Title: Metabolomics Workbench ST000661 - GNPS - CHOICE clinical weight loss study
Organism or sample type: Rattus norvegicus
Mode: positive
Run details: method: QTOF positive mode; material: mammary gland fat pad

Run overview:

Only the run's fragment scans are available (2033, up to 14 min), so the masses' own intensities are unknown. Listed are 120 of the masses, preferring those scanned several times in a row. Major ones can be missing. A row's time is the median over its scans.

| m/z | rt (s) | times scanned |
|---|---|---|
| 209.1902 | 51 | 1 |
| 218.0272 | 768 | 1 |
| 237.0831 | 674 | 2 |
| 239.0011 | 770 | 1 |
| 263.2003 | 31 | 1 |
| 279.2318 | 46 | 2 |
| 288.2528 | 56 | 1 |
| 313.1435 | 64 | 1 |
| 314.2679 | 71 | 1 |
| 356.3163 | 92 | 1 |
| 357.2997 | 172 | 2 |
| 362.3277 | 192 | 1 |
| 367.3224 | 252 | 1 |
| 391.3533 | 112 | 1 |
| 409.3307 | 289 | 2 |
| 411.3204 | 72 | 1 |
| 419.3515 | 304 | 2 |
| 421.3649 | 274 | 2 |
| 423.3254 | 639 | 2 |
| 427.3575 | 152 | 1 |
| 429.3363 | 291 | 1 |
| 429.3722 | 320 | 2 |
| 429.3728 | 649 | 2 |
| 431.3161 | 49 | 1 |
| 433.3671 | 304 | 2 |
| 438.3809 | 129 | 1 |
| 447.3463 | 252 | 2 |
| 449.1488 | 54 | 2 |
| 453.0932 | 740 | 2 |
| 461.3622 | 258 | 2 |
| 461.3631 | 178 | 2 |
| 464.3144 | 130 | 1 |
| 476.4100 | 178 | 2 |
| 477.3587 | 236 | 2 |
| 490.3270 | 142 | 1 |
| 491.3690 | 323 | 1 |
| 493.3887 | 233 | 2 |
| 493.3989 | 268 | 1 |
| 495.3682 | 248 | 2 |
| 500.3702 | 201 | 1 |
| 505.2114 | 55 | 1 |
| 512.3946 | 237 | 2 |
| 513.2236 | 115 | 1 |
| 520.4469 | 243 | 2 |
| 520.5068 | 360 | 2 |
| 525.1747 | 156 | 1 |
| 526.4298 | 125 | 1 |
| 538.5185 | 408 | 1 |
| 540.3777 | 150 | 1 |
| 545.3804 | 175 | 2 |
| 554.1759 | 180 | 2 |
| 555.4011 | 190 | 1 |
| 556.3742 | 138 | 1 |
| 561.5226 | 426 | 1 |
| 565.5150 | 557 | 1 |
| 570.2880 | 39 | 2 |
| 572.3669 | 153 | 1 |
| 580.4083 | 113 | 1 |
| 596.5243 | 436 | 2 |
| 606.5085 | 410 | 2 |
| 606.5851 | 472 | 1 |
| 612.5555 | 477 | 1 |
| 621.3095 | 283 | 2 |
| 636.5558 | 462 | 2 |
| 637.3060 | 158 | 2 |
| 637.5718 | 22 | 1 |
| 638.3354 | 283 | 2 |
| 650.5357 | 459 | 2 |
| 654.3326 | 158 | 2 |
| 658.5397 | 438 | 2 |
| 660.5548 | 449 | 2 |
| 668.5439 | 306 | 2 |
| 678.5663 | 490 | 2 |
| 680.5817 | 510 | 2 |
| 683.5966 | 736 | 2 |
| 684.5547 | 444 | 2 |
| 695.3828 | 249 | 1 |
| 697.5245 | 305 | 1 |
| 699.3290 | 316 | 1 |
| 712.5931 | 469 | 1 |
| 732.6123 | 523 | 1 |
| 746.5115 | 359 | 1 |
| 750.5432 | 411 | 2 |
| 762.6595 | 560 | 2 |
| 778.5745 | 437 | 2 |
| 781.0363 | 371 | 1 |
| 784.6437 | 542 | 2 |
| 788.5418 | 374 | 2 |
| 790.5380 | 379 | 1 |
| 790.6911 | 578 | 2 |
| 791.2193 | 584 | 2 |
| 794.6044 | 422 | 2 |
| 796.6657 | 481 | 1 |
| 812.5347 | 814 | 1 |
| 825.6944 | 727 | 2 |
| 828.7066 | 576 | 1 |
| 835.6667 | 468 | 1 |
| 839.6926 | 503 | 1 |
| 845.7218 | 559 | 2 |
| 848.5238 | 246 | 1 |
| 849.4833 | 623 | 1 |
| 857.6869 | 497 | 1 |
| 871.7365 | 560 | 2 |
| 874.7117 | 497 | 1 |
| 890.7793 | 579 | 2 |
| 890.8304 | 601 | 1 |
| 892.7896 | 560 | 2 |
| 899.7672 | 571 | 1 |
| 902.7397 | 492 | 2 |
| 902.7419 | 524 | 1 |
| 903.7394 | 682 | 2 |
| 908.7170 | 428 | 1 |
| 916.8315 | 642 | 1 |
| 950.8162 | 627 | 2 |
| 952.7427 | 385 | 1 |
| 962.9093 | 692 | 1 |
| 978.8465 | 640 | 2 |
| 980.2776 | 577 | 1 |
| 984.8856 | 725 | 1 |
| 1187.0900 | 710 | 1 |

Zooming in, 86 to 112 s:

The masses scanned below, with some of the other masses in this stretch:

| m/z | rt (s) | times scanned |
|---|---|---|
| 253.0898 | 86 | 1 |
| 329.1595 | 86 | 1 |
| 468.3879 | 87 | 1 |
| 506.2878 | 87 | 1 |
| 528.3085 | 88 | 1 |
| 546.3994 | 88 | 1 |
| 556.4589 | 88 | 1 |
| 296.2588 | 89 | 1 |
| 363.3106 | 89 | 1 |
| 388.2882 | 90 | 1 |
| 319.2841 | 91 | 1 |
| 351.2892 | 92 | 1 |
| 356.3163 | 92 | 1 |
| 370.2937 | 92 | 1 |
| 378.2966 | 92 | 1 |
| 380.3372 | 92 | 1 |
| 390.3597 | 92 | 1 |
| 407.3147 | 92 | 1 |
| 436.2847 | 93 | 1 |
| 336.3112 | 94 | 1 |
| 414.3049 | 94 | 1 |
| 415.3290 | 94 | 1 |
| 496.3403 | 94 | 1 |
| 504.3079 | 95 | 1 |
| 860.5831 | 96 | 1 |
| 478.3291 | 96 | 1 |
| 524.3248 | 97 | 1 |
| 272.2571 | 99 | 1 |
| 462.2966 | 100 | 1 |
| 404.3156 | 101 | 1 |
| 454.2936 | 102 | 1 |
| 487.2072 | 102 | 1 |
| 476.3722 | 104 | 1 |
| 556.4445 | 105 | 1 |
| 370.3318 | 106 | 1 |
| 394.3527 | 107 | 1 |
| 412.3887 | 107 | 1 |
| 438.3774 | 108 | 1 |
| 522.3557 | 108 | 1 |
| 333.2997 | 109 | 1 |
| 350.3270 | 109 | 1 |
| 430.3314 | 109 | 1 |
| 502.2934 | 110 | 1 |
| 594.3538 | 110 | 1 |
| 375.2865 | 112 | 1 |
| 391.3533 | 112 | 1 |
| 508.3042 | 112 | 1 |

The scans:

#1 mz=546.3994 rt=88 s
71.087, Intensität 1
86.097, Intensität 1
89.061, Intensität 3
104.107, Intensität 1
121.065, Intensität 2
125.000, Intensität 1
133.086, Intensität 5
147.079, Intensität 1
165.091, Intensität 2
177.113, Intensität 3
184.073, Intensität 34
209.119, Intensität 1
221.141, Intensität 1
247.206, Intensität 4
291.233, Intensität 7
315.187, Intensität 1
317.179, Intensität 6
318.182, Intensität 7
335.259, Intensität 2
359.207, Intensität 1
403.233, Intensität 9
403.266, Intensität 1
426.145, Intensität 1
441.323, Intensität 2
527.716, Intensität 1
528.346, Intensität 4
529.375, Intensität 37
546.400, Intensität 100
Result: Neutral losses: NH3 to 529.375. Small ions: 133.086 C6H13O3+, 89.061 C4H9O2+. Formula: undetermined. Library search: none.

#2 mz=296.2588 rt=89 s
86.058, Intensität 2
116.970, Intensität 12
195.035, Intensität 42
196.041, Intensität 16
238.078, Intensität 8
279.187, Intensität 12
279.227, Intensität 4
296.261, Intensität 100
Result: Best ion formula, uncertain: C18H34NO2+. A better scan would help confirm this.

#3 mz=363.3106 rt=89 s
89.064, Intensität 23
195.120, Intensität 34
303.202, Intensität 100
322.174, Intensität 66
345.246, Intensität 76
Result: Best ion formula, uncertain: C20H43O5+. A better scan would help confirm this.

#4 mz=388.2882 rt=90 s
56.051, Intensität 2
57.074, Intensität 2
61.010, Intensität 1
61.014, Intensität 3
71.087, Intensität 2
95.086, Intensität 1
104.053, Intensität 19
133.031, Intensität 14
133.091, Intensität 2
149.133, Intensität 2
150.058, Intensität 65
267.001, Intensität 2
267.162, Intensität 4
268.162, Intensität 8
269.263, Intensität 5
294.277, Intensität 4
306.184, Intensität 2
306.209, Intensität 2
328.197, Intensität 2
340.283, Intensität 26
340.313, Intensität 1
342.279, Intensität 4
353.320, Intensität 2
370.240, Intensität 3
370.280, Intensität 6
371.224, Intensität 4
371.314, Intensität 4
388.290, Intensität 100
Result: [M+H]+ of C21H41NO3S; a weak lead is Met-C16:0, CCCCCCCCCCCCCCCC(=O)NC(CCSC)C(=O)O or something close to it. Estimated probability 0.52. Likely class: Carboxylic acids and derivatives. A better scan would help confirm this.
Peak assignments: 388.290 C21H42NO3S+ (precursor) | 370.280 C21H40NO2S+ (H2O lost) | 340.283 C20H38NO3+ (CH4S lost) | 150.058 C5H12NO2S+ | 133.031 C5H9O2S+ | 104.053 C4H10NS+

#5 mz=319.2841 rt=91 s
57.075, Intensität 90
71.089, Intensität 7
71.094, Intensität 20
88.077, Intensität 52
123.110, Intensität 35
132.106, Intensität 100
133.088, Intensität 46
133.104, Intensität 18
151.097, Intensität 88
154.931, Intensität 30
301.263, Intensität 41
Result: Best ion formula, uncertain: C18H39O4+. A better scan would help confirm this.

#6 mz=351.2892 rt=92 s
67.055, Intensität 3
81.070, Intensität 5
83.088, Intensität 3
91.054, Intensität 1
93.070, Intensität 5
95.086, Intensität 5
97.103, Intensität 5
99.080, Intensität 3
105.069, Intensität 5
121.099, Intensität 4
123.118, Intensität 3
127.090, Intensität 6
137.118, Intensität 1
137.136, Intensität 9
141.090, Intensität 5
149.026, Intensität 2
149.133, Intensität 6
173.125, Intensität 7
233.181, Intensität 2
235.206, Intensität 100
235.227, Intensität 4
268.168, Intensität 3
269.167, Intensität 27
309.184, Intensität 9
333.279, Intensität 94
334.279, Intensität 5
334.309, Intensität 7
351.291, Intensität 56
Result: Ion formula C22H39O3+; adduct and structure open. A better scan would help confirm this. Estimated probability 0.94.
Peak assignments: 351.291 C22H39O3+ (precursor) | 333.279 C22H37O2+ (H2O lost) | 235.206 C16H27O+ (C6H12O2 lost) | 149.133 C11H17+ | 141.090 C8H13O2+ | 105.069 C8H9+ | 95.086 C7H11+ | 93.070 C7H9+ | 81.070 C6H9+

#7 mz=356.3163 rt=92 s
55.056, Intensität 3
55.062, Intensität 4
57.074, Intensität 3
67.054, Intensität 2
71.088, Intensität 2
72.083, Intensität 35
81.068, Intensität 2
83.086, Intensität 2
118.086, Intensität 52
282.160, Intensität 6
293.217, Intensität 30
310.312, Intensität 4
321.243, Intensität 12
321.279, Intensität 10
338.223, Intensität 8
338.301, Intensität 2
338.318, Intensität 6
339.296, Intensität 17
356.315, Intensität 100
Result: [M+H]+ of C21H41NO3; a weak lead is 2-(hexadecanoylamino)pentanoic acid, CCCCCCCCCCCCCCCC(=O)NC(CCC)C(=O)O or something close to it.

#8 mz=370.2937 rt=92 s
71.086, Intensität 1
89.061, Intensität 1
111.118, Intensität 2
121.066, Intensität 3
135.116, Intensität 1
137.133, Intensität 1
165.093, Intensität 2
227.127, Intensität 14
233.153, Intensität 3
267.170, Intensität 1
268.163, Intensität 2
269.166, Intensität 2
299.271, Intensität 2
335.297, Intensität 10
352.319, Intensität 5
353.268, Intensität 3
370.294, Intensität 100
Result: Best ion formula, uncertain: C21H40NO4+. A better scan would help confirm this.

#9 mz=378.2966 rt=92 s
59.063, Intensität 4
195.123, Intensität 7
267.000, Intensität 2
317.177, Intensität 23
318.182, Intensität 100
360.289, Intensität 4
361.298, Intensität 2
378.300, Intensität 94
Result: Comes out with scan 7, and together they fit one molecule, C21H41NO3, as [M+H]+ there and [M+Na]+ here. That would make the ion C21H41NNaO3+.

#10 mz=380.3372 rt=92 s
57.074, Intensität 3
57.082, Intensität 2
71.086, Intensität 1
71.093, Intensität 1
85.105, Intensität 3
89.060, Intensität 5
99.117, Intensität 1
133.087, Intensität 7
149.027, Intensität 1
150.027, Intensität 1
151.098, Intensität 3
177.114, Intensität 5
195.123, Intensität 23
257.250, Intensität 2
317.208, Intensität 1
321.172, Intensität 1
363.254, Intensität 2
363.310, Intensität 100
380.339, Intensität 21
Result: [M+NH4]+ of C20H42O5; probably 3,6,9,12-Tetraoxatetracosan-1-ol, CCCCCCCCCCCCOCCOCCOCCOCCO or a near isomer. Estimated probability 0.74. Likely class: Organooxygen compounds.
Peak assignments: 380.339 C20H46NO5+ (precursor) | 363.310 C20H43O5+ (NH3 lost) | 195.123 C8H19O5+ (C12H27N lost)

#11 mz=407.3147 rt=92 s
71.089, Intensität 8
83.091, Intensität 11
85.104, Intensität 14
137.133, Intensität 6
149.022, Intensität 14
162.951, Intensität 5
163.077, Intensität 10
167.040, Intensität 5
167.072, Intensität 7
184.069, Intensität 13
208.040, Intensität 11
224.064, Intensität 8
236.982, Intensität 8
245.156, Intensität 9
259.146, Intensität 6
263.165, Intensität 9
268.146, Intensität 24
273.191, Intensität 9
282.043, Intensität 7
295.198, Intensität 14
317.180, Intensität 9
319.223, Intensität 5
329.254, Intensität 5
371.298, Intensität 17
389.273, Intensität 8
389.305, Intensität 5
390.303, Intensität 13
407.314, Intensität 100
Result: Neutral losses: H2O to 389.305. Small ions: 137.133 C10H17+. Formula: undetermined. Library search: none.

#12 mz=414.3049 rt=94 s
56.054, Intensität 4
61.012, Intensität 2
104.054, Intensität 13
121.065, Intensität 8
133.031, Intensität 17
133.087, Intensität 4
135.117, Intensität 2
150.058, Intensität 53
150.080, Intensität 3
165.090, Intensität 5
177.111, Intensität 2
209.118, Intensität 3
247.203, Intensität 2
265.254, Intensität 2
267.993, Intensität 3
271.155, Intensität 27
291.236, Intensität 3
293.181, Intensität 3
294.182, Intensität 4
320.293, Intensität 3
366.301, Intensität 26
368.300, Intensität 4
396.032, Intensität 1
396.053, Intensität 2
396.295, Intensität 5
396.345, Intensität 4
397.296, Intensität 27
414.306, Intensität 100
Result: A weak lead: FA 18:1 amide of methionine, C23H43NO3S, [M+H]+. Estimated probability 0.60.
Peak assignments: 414.306 C23H44NO3S+ (precursor) | 396.295 C23H42NO2S+ (H2O lost) | 368.300 C22H42NOS+ (CH2O2 lost) | 366.301 C22H40NO3+ (CH4S lost) | 291.236 C16H35O2S+ (C7H9NO lost) | 265.254 C18H33O+ (C5H11NO2S lost) | 209.118 C12H17O3+ | 150.058 C5H12NO2S+ | 133.031 C5H9O2S+ | 121.065 C8H9O+ | 104.054 C4H10NS+

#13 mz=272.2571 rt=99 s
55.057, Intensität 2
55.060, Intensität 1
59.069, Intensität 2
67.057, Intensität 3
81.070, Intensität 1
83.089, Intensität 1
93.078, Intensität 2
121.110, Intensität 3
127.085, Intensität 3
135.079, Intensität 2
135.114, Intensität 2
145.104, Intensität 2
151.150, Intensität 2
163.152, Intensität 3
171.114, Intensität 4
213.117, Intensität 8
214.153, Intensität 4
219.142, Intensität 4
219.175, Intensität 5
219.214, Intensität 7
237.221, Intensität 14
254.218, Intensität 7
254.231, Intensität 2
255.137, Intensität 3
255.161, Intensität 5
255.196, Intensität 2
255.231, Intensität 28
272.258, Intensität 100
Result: Best ion formula, uncertain: C16H34NO2+.

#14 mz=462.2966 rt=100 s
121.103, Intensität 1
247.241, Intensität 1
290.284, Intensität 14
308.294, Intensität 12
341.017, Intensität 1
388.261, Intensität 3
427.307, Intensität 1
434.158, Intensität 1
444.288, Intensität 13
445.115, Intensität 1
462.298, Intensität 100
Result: Best ion formula, uncertain: C23H45NO6P+. This ion alone may not settle the call. Estimated probability 0.53.
Peak assignments: 462.298 C23H45NO6P+ (precursor) | 444.288 C23H43NO5P+ (H2O lost) | 388.261 C20H39NO4P+ (C3H6O2 lost) | 308.294 C20H38NO+ (C3H7O5P lost) | 290.284 C20H36N+ (C3H9O6P lost)

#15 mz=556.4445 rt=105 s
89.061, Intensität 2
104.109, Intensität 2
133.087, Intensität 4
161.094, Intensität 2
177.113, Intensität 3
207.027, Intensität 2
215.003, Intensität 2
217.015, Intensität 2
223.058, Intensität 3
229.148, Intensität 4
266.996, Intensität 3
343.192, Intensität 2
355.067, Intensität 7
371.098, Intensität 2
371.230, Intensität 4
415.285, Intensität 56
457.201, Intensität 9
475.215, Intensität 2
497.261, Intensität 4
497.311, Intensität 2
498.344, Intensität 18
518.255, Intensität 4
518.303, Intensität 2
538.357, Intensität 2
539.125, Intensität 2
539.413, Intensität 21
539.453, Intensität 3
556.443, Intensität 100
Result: Best ion formula, uncertain: C28H62NO9+. A better scan would help confirm this.

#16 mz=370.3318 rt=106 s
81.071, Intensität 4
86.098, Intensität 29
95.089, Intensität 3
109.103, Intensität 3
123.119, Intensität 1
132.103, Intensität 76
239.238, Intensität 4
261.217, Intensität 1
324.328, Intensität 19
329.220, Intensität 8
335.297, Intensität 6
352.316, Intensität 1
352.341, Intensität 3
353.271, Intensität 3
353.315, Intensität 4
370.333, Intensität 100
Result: Ion C22H44NO3+, likely [M+H]+ of C22H43NO3; structure open. Estimated probability 0.86. Likely class: Carboxylic acids and derivatives. A better scan would help confirm this.
Structure candidates for C22H43NO3 [M+H]+, most likely first: 21% Leu-C16:0, CCCCCCCCCCCCCCCC(=O)NC(CC(C)C)C(=O)O | 5% N-Palmitoyl isoleucine, CCCCCCCCCCCCCCCC(=O)NC(C(=O)O)C(C)CC | 74% other
Peak assignments: 370.333 C22H44NO3+ (precursor) | 335.297 C22H39O2+ (H2O + NH3 lost) | 324.328 C21H42NO+ (CH2O2 lost) | 239.238 C16H31O+ (C6H13NO2 lost) | 132.103 C6H14NO2+ | 81.071 C6H9+

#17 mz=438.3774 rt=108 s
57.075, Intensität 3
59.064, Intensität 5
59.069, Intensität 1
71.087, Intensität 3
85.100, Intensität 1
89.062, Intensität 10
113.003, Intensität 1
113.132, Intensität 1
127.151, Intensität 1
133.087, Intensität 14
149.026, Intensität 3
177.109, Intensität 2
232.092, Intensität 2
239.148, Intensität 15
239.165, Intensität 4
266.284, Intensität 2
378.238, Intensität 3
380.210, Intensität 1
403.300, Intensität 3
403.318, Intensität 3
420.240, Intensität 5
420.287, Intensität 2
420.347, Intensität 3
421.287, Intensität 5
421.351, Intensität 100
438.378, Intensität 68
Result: Ion formula C23H52NO6+; adduct and structure open. A better scan would help confirm this.

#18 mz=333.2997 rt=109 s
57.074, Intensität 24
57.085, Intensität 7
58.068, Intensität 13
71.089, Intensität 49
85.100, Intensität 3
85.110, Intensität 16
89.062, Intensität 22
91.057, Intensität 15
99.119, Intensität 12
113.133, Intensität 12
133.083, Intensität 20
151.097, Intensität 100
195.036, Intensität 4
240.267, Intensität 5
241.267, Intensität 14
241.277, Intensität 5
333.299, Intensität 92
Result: Ion formula C19H41O4+; adduct and structure open. A better scan would help confirm this.

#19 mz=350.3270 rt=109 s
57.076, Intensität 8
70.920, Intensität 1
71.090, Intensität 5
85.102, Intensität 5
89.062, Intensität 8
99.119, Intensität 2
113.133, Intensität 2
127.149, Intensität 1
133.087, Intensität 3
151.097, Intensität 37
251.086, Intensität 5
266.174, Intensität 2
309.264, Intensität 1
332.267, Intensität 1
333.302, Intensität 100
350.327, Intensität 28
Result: [M+NH4]+ of C19H40O4; a weak lead is 2-[2-(2-tridecoxyethoxy)ethoxy]ethanol, CCCCCCCCCCCCCOCCOCCOCCO or something close to it. Estimated probability 0.51.
Structure candidates for C19H40O4 [M+NH4]+, most likely first: 35% 2-[2-(2-tridecoxyethoxy)ethoxy]ethanol, CCCCCCCCCCCCCOCCOCCOCCO | 5% 2-[2-[2-(11-methyldodecoxy)ethoxy]ethoxy]ethanol, CC(C)CCCCCCCCCCOCCOCCOCCO | 60% other
Peak assignments: 350.327 C19H44NO4+ (precursor) | 333.302 C19H41O4+ (NH3 lost) | 151.097 C6H15O4+ (C13H29N lost) | 85.102 C6H13+

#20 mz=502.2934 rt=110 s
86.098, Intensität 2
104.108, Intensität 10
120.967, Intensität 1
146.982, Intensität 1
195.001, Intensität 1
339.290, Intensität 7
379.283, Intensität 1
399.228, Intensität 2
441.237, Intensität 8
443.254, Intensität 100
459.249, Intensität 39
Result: Likely the lipid LPE 18:1 (C23H46NO7P, [M+Na]+). Estimated probability 0.84.
Peak assignments: 459.249 C21H41NaO7P+ (C2H5N lost) | 443.254 C21H41NaO6P+ (C2H5NO lost) | 441.237 C21H39NaO6P+ (C2H7NO lost) | 104.108 C5H14NO+

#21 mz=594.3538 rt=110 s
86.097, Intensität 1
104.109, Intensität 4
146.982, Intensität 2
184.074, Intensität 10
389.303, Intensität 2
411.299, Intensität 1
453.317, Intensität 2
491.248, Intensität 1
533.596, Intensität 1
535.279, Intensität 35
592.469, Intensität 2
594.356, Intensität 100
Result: Likely the lipid LPC 22:4 (C30H54NO7P, [M+Na]+). Estimated probability 0.88.
Peak assignments: 594.356 C30H54NNaO7P+ (precursor) | 535.279 C27H45NaO7P+ (C3H9N lost) | 389.303 C23H42NaO3+ | 146.982 C2H5NaO4P+

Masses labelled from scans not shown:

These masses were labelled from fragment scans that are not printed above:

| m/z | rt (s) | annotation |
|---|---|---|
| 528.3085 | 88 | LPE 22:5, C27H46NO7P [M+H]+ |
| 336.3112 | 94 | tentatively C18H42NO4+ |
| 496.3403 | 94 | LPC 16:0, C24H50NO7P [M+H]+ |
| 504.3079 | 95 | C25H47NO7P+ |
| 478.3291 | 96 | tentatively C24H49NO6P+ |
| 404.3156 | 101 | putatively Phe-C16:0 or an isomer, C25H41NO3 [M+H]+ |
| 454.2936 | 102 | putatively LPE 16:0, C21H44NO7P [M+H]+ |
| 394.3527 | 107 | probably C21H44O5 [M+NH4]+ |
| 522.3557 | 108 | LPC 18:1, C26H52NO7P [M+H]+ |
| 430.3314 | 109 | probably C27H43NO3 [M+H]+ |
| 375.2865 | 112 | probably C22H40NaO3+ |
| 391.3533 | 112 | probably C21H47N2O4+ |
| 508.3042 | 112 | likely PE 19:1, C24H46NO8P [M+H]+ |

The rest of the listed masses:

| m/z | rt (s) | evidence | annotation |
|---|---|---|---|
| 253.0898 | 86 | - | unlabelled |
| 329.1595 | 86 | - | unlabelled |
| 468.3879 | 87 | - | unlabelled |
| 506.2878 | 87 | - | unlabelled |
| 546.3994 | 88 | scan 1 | unlabelled |
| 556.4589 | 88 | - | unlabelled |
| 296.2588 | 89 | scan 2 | tentatively C18H34NO2+ |
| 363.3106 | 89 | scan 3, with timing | probably [M+H]+ of the molecule that gives 380.3372 (likely 3,6,9,12-Tetraoxatetracosan-1-ol or an isomer), usually a lab contaminant |
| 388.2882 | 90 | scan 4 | tentatively Met-C16:0 or an isomer, C21H41NO3S [M+H]+ |
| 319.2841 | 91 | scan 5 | tentatively C18H39O4+ |
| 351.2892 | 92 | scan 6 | probably C22H39O3+ |
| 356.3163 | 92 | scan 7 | tentatively 2-(hexadecanoylamino)pentanoic acid or an isomer, C21H41NO3 [M+H]+ |
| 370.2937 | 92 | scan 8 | tentatively C21H40NO4+ |
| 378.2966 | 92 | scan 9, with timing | probably [M+Na]+ of the molecule that gives 356.3163 (tentatively 2-(hexadecanoylamino)pentanoic acid or an isomer) |
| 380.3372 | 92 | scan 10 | likely 3,6,9,12-Tetraoxatetracosan-1-ol or an isomer, C20H42O5 [M+NH4]+, usually a lab contaminant |
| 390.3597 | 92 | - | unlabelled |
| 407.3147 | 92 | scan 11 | unlabelled |
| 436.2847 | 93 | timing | probably [M+Na]+ of the molecule that gives 414.3049 (tentatively FA 18:1 amide of methionine) |
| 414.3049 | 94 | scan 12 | tentatively FA 18:1 amide of methionine, C23H43NO3S [M+H]+ |
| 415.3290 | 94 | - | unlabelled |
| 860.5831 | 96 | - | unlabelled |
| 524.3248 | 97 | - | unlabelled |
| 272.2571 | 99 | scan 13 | tentatively C16H34NO2+ |
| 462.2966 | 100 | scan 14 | tentatively C23H45NO6P+ |
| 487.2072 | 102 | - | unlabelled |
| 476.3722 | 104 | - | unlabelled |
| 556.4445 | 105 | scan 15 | tentatively C28H62NO9+ |
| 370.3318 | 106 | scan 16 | probably C22H43NO3 [M+H]+ |
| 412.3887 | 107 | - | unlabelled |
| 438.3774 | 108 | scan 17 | probably C23H52NO6+ |
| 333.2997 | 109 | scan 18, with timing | probably [M+H]+ of the molecule that gives 350.3270 (tentatively 2-[2-(2-tridecoxyethoxy)ethoxy]ethanol or an isomer), usually a lab contaminant |
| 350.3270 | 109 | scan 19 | tentatively 2-[2-(2-tridecoxyethoxy)ethoxy]ethanol or an isomer, C19H40O4 [M+NH4]+, usually a lab contaminant |
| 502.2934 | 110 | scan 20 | likely LPE 18:1, C23H46NO7P [M+Na]+ |
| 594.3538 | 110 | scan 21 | likely LPC 22:4, C30H54NO7P [M+Na]+ |

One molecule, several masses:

- At 92 s, 2 masses probably come from one molecule, tentatively 2-(hexadecanoylamino)pentanoic acid or an isomer (C21H41NO3): 356.3163 [M+H]+ and 378.2966 [M+Na]+.
- At 92 s, 2 masses probably come from one molecule, likely 3,6,9,12-Tetraoxatetracosan-1-ol or an isomer (C20H42O5), usually a lab contaminant: 380.3372 [M+NH4]+ and 363.3106 [M+H]+.
- At 94 s, 2 masses probably come from one molecule, tentatively FA 18:1 amide of methionine (C23H43NO3S): 414.3049 [M+H]+ and 436.2847 [M+Na]+.
- At 109 s, 2 masses probably come from one molecule, tentatively 2-[2-(2-tridecoxyethoxy)ethoxy]ethanol or an isomer (C19H40O4), usually a lab contaminant: 350.3270 [M+NH4]+ and 333.2997 [M+H]+.